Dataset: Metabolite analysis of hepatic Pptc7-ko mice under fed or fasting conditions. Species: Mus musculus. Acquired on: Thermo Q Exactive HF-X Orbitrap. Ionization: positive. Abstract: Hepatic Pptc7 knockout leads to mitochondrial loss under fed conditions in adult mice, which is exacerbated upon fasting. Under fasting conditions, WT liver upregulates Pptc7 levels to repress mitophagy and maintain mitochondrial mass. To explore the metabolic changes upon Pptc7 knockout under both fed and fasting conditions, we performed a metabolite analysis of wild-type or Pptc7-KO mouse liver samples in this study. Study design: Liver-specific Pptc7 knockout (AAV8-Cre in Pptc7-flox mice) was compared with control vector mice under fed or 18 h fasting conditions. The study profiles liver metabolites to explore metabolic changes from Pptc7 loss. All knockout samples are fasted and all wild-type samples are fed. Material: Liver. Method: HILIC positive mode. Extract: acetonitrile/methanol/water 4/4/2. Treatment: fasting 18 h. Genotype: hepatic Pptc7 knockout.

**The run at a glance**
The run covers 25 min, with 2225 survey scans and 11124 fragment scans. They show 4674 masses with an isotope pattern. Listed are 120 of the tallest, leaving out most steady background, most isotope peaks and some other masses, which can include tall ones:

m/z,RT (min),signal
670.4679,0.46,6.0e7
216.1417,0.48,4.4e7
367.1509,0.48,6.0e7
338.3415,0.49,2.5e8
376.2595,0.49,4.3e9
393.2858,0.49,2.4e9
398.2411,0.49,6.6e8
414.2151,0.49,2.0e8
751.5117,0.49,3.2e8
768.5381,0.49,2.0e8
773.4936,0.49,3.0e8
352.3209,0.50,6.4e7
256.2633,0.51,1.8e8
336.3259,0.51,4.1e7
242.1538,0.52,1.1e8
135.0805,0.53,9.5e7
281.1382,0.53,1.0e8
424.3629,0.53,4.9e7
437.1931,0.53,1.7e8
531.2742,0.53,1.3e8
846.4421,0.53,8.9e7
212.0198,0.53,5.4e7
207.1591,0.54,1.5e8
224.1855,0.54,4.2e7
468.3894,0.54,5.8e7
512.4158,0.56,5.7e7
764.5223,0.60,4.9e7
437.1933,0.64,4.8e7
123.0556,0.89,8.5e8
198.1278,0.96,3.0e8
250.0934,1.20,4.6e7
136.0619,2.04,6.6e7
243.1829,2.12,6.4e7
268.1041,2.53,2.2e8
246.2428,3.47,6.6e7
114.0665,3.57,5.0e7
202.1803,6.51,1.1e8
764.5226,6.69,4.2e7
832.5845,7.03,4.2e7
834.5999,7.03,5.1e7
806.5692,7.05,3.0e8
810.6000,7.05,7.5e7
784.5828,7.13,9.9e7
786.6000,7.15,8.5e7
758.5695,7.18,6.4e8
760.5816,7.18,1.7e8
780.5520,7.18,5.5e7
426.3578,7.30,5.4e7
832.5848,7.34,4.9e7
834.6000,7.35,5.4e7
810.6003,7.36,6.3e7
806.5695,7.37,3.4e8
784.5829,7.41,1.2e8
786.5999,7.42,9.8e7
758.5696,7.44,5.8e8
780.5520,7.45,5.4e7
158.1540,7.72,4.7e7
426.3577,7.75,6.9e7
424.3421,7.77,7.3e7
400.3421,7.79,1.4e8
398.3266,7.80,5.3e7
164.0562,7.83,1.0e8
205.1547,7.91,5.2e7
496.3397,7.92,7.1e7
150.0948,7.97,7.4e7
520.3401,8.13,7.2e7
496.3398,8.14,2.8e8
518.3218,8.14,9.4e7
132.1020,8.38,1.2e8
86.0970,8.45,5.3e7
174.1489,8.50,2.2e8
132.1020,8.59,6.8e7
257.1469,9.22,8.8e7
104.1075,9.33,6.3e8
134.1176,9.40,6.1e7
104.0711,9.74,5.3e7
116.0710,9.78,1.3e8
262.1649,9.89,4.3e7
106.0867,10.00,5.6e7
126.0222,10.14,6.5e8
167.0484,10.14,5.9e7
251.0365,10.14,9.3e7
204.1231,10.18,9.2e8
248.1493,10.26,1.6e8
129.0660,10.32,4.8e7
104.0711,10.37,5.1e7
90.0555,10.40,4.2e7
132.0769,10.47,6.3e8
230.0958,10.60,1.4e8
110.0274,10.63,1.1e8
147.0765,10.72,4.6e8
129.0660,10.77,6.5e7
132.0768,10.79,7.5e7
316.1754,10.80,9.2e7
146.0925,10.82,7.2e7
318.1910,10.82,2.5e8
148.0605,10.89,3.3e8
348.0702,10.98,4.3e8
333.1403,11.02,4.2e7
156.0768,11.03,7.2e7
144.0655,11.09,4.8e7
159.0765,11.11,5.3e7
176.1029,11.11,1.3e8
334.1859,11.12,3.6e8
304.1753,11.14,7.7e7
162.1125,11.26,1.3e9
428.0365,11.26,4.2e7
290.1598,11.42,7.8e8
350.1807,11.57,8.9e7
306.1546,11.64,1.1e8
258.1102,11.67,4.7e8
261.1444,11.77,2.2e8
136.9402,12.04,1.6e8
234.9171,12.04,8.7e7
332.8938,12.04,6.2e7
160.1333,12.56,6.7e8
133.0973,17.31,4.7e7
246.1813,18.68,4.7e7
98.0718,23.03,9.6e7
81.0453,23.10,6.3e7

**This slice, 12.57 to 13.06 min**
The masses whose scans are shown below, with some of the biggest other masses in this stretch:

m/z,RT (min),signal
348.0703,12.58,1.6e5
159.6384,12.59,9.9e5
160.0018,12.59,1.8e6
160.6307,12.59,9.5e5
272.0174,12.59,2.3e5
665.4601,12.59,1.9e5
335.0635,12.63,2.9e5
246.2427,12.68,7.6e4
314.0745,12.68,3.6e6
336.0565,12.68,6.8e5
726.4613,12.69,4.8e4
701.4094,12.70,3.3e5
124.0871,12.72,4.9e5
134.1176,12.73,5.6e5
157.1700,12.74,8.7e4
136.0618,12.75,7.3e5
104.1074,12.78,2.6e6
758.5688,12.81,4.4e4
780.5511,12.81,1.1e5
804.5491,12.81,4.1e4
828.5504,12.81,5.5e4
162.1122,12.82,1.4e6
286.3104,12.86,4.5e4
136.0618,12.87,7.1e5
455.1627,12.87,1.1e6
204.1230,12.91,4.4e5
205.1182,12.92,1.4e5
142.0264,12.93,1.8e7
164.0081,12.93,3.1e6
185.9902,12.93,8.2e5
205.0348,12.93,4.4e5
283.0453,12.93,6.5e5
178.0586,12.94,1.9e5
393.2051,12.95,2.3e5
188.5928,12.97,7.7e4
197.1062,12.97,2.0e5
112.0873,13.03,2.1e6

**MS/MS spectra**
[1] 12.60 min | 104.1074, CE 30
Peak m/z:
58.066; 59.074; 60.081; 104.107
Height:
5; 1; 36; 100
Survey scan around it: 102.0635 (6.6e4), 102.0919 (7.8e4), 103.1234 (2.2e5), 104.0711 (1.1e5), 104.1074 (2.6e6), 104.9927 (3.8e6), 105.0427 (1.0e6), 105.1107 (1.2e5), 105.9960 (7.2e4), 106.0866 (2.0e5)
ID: [M]+ of C5H14NO: Choline, C[N+](C)(C)CCO. Likely class: Organonitrogen compounds.
Peak assignments:
- m/z 58.066 C3H8N+ dimethyliminium
- m/z 60.081 C3H10N+ protonated trimethylamine
- m/z 104.107 C5H14NO+ precursor
Candidates for C5H14NO [M]+, with the chance of each:
- Choline, C[N+](C)(C)CCO 93%
- none of these 7%

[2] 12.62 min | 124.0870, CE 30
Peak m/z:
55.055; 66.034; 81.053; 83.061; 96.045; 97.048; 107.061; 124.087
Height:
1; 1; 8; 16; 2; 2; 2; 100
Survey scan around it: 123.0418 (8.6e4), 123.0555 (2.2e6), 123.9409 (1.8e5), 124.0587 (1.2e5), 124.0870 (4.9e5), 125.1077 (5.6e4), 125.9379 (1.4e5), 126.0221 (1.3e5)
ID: Ion formula C6H10N3+; adduct and structure open.
Peak assignments:
- m/z 55.055 C4H7+ loss of C2H3N3
- m/z 66.034 C4H4N+ loss of C2H6N2
- m/z 83.061 C4H7N2+ loss of C2H3N
- m/z 107.061 C6H7N2+ loss of NH3
- m/z 124.087 C6H10N3+ precursor

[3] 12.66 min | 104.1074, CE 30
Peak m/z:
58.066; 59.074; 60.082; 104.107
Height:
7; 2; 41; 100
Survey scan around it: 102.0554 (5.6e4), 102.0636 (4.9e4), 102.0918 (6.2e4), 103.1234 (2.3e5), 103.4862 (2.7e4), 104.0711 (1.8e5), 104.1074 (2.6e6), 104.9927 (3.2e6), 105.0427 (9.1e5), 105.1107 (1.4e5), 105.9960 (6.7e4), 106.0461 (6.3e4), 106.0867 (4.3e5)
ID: [M]+ of C5H14NO: Choline, C[N+](C)(C)CCO. Likely class: Organonitrogen compounds.
Peak assignments:
- m/z 58.066 C3H8N+ dimethyliminium
- m/z 60.082 C3H10N+ protonated trimethylamine
- m/z 104.107 C5H14NO+ precursor
Candidates for C5H14NO [M]+, with the chance of each:
- Choline, C[N+](C)(C)CCO 93%
- none of these 7%

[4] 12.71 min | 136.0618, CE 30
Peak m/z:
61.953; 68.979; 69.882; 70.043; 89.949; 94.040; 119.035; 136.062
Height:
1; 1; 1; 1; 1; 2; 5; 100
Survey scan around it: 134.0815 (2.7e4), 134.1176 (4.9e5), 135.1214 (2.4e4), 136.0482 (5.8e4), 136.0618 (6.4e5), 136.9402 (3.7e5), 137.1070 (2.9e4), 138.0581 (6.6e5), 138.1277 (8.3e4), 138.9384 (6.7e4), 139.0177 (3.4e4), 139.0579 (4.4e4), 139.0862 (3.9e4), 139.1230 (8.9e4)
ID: Ion formula C5H6N5+; adduct and structure open. Likely class: Imidazopyrimidines.
Peak assignments:
- m/z 94.040 C4H4N3+ loss of CH2N2
- m/z 119.035 C5H3N4+ loss of NH3
- m/z 136.062 C5H6N5+ precursor

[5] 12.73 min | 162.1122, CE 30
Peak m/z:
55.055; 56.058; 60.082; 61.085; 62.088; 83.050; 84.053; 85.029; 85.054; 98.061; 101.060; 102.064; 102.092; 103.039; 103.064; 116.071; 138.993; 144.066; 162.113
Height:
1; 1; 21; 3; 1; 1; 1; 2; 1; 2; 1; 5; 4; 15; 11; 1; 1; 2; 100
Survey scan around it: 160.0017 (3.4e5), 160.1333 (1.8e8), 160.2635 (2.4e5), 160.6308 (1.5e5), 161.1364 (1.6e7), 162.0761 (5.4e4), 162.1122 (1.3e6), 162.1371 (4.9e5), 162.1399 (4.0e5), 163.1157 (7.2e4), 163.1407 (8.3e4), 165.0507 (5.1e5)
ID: Ion formula C7H16NO3+; adduct and structure open.
Peak assignments:
- m/z 55.055 C4H7+
- m/z 60.082 C3H10N+
- m/z 83.050 C5H7O+
- m/z 85.029 C4H5O2+
- m/z 98.061 C5H8NO+
- m/z 101.060 C5H9O2+ loss of C2H7NO
- m/z 102.092 C5H12NO+ loss of C2H4O2
- m/z 103.039 C4H7O3+ loss of C3H9N
- m/z 116.071 C5H10NO2+ loss of C2H6O
- m/z 162.113 C7H16NO3+ precursor

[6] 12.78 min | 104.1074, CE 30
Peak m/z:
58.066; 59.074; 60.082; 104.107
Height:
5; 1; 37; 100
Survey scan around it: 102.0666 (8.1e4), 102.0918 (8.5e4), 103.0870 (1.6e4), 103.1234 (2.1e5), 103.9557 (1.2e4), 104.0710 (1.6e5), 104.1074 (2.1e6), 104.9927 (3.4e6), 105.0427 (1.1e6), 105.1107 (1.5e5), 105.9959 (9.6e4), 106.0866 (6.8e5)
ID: [M]+ of C5H14NO: Choline, C[N+](C)(C)CCO. Likely class: Organonitrogen compounds.
Peak assignments:
- m/z 58.066 C3H8N+ dimethyliminium
- m/z 60.082 C3H10N+ protonated trimethylamine
- m/z 104.107 C5H14NO+ precursor
Candidates for C5H14NO [M]+, with the chance of each:
- Choline, C[N+](C)(C)CCO 93%
- none of these 7%

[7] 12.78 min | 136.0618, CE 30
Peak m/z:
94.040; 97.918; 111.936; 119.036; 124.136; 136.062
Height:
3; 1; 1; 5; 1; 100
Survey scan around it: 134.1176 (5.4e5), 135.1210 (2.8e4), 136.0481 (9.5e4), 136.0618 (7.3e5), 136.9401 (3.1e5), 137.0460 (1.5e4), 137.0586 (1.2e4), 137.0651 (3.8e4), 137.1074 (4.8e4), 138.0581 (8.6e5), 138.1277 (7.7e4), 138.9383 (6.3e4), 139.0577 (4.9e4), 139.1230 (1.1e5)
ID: Ion formula C5H6N5+; adduct and structure open. Likely class: Imidazopyrimidines.
Peak assignments:
- m/z 94.040 C4H4N3+ loss of CH2N2
- m/z 119.036 C5H3N4+ loss of NH3
- m/z 136.062 C5H6N5+ precursor

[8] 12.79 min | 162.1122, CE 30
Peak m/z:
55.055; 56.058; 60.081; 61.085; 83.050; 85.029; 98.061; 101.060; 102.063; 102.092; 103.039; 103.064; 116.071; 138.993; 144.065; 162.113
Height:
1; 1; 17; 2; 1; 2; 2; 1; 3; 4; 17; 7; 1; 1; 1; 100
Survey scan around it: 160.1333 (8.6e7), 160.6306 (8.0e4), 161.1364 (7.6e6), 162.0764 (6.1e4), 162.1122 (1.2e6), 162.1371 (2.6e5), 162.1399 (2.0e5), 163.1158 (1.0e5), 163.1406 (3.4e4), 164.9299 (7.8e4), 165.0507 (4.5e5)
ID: Ion formula C7H16NO3+; adduct and structure open.
Peak assignments:
- m/z 55.055 C4H7+
- m/z 60.081 C3H10N+
- m/z 85.029 C4H5O2+
- m/z 98.061 C5H8NO+
- m/z 101.060 C5H9O2+ loss of C2H7NO
- m/z 102.092 C5H12NO+ loss of C2H4O2
- m/z 103.039 C4H7O3+ loss of C3H9N
- m/z 116.071 C5H10NO2+ loss of C2H6O
- m/z 162.113 C7H16NO3+ precursor

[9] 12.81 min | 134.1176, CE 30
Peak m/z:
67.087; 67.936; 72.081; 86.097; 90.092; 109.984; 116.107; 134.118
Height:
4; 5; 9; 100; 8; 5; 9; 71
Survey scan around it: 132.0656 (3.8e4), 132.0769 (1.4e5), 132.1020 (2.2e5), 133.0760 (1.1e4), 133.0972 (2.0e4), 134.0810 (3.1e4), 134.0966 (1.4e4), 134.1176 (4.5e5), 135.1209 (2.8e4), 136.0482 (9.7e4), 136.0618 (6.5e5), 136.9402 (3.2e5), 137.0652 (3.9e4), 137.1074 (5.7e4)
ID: Ion C6H16NO2+, likely [M+H]+ of C6H15NO2; structure open. Likely class: Organonitrogen compounds.
Peak assignments:
- m/z 72.081 C4H10N+ loss of C2H6O2
- m/z 86.097 C5H12N+ loss of CH4O2
- m/z 90.092 C4H12NO+ loss of C2H4O
- m/z 116.107 C6H14NO+ loss of H2O
- m/z 134.118 C6H16NO2+ precursor

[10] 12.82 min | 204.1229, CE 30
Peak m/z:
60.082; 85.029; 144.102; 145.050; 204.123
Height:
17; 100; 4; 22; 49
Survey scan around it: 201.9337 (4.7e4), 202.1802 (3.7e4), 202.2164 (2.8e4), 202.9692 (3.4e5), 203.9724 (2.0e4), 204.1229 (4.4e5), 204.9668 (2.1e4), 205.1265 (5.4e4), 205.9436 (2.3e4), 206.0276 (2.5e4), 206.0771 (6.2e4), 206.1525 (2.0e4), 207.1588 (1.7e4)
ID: Ion formula C9H18NO4+; adduct and structure open. Likely class: Carboxylic acids and derivatives.
Peak assignments:
- m/z 60.082 C3H10N+
- m/z 85.029 C4H5O2+
- m/z 145.050 C6H9O4+ loss of C3H9N
- m/z 204.123 C9H18NO4+ precursor

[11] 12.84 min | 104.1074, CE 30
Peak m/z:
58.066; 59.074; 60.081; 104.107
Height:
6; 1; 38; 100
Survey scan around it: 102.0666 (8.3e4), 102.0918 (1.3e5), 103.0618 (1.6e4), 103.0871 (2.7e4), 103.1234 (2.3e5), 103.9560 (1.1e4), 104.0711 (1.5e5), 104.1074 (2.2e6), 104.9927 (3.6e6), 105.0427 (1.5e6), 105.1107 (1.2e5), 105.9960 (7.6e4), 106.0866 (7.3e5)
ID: [M]+ of C5H14NO: Choline, C[N+](C)(C)CCO. Likely class: Organonitrogen compounds.
Peak assignments:
- m/z 58.066 C3H8N+ dimethyliminium
- m/z 60.081 C3H10N+ protonated trimethylamine
- m/z 104.107 C5H14NO+ precursor
Candidates for C5H14NO [M]+, with the chance of each:
- Choline, C[N+](C)(C)CCO 93%
- none of these 7%

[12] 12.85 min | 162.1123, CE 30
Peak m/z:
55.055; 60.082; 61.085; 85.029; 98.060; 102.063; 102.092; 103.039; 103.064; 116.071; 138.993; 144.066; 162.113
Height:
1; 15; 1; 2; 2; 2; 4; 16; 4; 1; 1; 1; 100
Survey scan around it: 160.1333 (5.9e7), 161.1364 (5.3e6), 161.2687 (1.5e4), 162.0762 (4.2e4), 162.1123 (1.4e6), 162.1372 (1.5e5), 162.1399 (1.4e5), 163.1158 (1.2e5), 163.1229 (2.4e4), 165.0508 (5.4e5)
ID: Ion formula C7H16NO3+; adduct and structure open.
Peak assignments:
- m/z 55.055 C4H7+
- m/z 60.082 C3H10N+
- m/z 85.029 C4H5O2+
- m/z 98.060 C5H8NO+
- m/z 102.092 C5H12NO+ loss of C2H4O2
- m/z 103.039 C4H7O3+ loss of C3H9N
- m/z 116.071 C5H10NO2+ loss of C2H6O
- m/z 162.113 C7H16NO3+ precursor

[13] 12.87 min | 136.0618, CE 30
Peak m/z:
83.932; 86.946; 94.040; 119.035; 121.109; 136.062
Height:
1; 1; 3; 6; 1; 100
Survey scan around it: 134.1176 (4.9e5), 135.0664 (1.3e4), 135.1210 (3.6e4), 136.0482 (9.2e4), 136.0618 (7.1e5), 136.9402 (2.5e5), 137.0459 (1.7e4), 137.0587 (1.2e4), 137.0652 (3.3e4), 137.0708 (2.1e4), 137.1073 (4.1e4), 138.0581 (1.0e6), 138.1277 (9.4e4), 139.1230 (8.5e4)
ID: Ion formula C5H6N5+; adduct and structure open.
Peak assignments:
- m/z 94.040 C4H4N3+ loss of CH2N2
- m/z 119.035 C5H3N4+ loss of NH3
- m/z 136.062 C5H6N5+ precursor

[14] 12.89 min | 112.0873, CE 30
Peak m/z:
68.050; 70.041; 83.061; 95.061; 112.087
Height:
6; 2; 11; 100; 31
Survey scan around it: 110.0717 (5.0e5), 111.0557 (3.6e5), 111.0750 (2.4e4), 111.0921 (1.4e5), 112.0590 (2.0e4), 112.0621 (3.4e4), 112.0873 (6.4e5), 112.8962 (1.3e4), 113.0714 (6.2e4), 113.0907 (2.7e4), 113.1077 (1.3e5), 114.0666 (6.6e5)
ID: [M+H]+ of C5H9N3: Histamine, NCCc1c[nH]cn1. Likely class: Organonitrogen compounds.
Peak assignments:
- m/z 68.050 C4H6N+ loss of CH4N2
- m/z 83.061 C4H7N2+ loss of CH3N
- m/z 95.061 C5H7N2+ loss of NH3
- m/z 112.087 C5H10N3+ precursor
Candidates for C5H9N3 [M+H]+, with the chance of each:
- Histamine, NCCc1c[nH]cn1 97%
- none of these 3%

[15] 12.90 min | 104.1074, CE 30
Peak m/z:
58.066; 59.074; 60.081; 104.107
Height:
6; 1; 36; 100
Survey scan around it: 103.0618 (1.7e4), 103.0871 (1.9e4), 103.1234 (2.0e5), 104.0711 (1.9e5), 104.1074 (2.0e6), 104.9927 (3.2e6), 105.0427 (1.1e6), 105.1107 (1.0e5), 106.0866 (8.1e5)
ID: [M]+ of C5H14NO: Choline, C[N+](C)(C)CCO. Likely class: Organonitrogen compounds.
Peak assignments:
- m/z 58.066 C3H8N+ dimethyliminium
- m/z 60.081 C3H10N+ protonated trimethylamine
- m/z 104.107 C5H14NO+ precursor
Candidates for C5H14NO [M]+, with the chance of each:
- Choline, C[N+](C)(C)CCO 93%
- none of these 7%

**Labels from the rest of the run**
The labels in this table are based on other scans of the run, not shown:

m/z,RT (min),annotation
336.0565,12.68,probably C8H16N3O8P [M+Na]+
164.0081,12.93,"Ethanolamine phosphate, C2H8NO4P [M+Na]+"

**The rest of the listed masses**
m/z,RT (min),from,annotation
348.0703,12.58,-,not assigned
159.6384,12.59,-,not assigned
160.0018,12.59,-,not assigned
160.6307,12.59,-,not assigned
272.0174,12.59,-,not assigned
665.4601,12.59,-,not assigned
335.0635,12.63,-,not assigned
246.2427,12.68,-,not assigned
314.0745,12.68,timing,probably [M+H]+ of the molecule that gives 336.0565 (C8H16N3O8P)
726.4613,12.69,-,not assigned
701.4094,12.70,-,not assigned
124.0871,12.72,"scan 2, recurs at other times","C6H10N3+ (perhaps background, or a peak's tail)"
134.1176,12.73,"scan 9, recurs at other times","probably C6H15NO2 [M+H]+ (perhaps background, or a peak's tail)"
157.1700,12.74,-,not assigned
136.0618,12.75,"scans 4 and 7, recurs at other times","C5H6N5+ (perhaps background, or a peak's tail)"
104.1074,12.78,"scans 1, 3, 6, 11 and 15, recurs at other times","Choline, C5H14NO [M]+ (perhaps background, or a peak's tail)"
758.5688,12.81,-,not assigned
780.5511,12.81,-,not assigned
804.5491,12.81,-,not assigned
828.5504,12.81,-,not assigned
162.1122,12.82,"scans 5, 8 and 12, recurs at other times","C7H16NO3+ (perhaps background, or a peak's tail)"
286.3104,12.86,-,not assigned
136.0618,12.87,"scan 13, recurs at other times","C5H6N5+ (perhaps background, or a peak's tail)"
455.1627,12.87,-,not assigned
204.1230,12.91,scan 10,C9H18NO4+
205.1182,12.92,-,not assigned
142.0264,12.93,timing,probably [M+H]+ of the molecule that gives 164.0081 (Ethanolamine phosphate)
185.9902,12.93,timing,probably [M+2Na-H]+ of the molecule that gives 164.0081 (Ethanolamine phosphate)
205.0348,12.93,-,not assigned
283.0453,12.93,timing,probably [2M+H]+ of the molecule that gives 164.0081 (Ethanolamine phosphate)
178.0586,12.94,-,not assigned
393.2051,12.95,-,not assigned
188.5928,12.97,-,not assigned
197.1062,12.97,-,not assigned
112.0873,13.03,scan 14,"Histamine, C5H9N3 [M+H]+"

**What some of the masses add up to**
- At 12.68 min, 2 masses probably come from one molecule, C8H16N3O8P: 336.0565 [M+Na]+ and 314.0745 [M+H]+.
- At 12.93 min, 4 masses probably come from one molecule, Ethanolamine phosphate (C2H8NO4P): 164.0081 [M+Na]+, 142.0264 [M+H]+, 185.9902 [M+2Na-H]+ and 283.0453 [2M+H]+.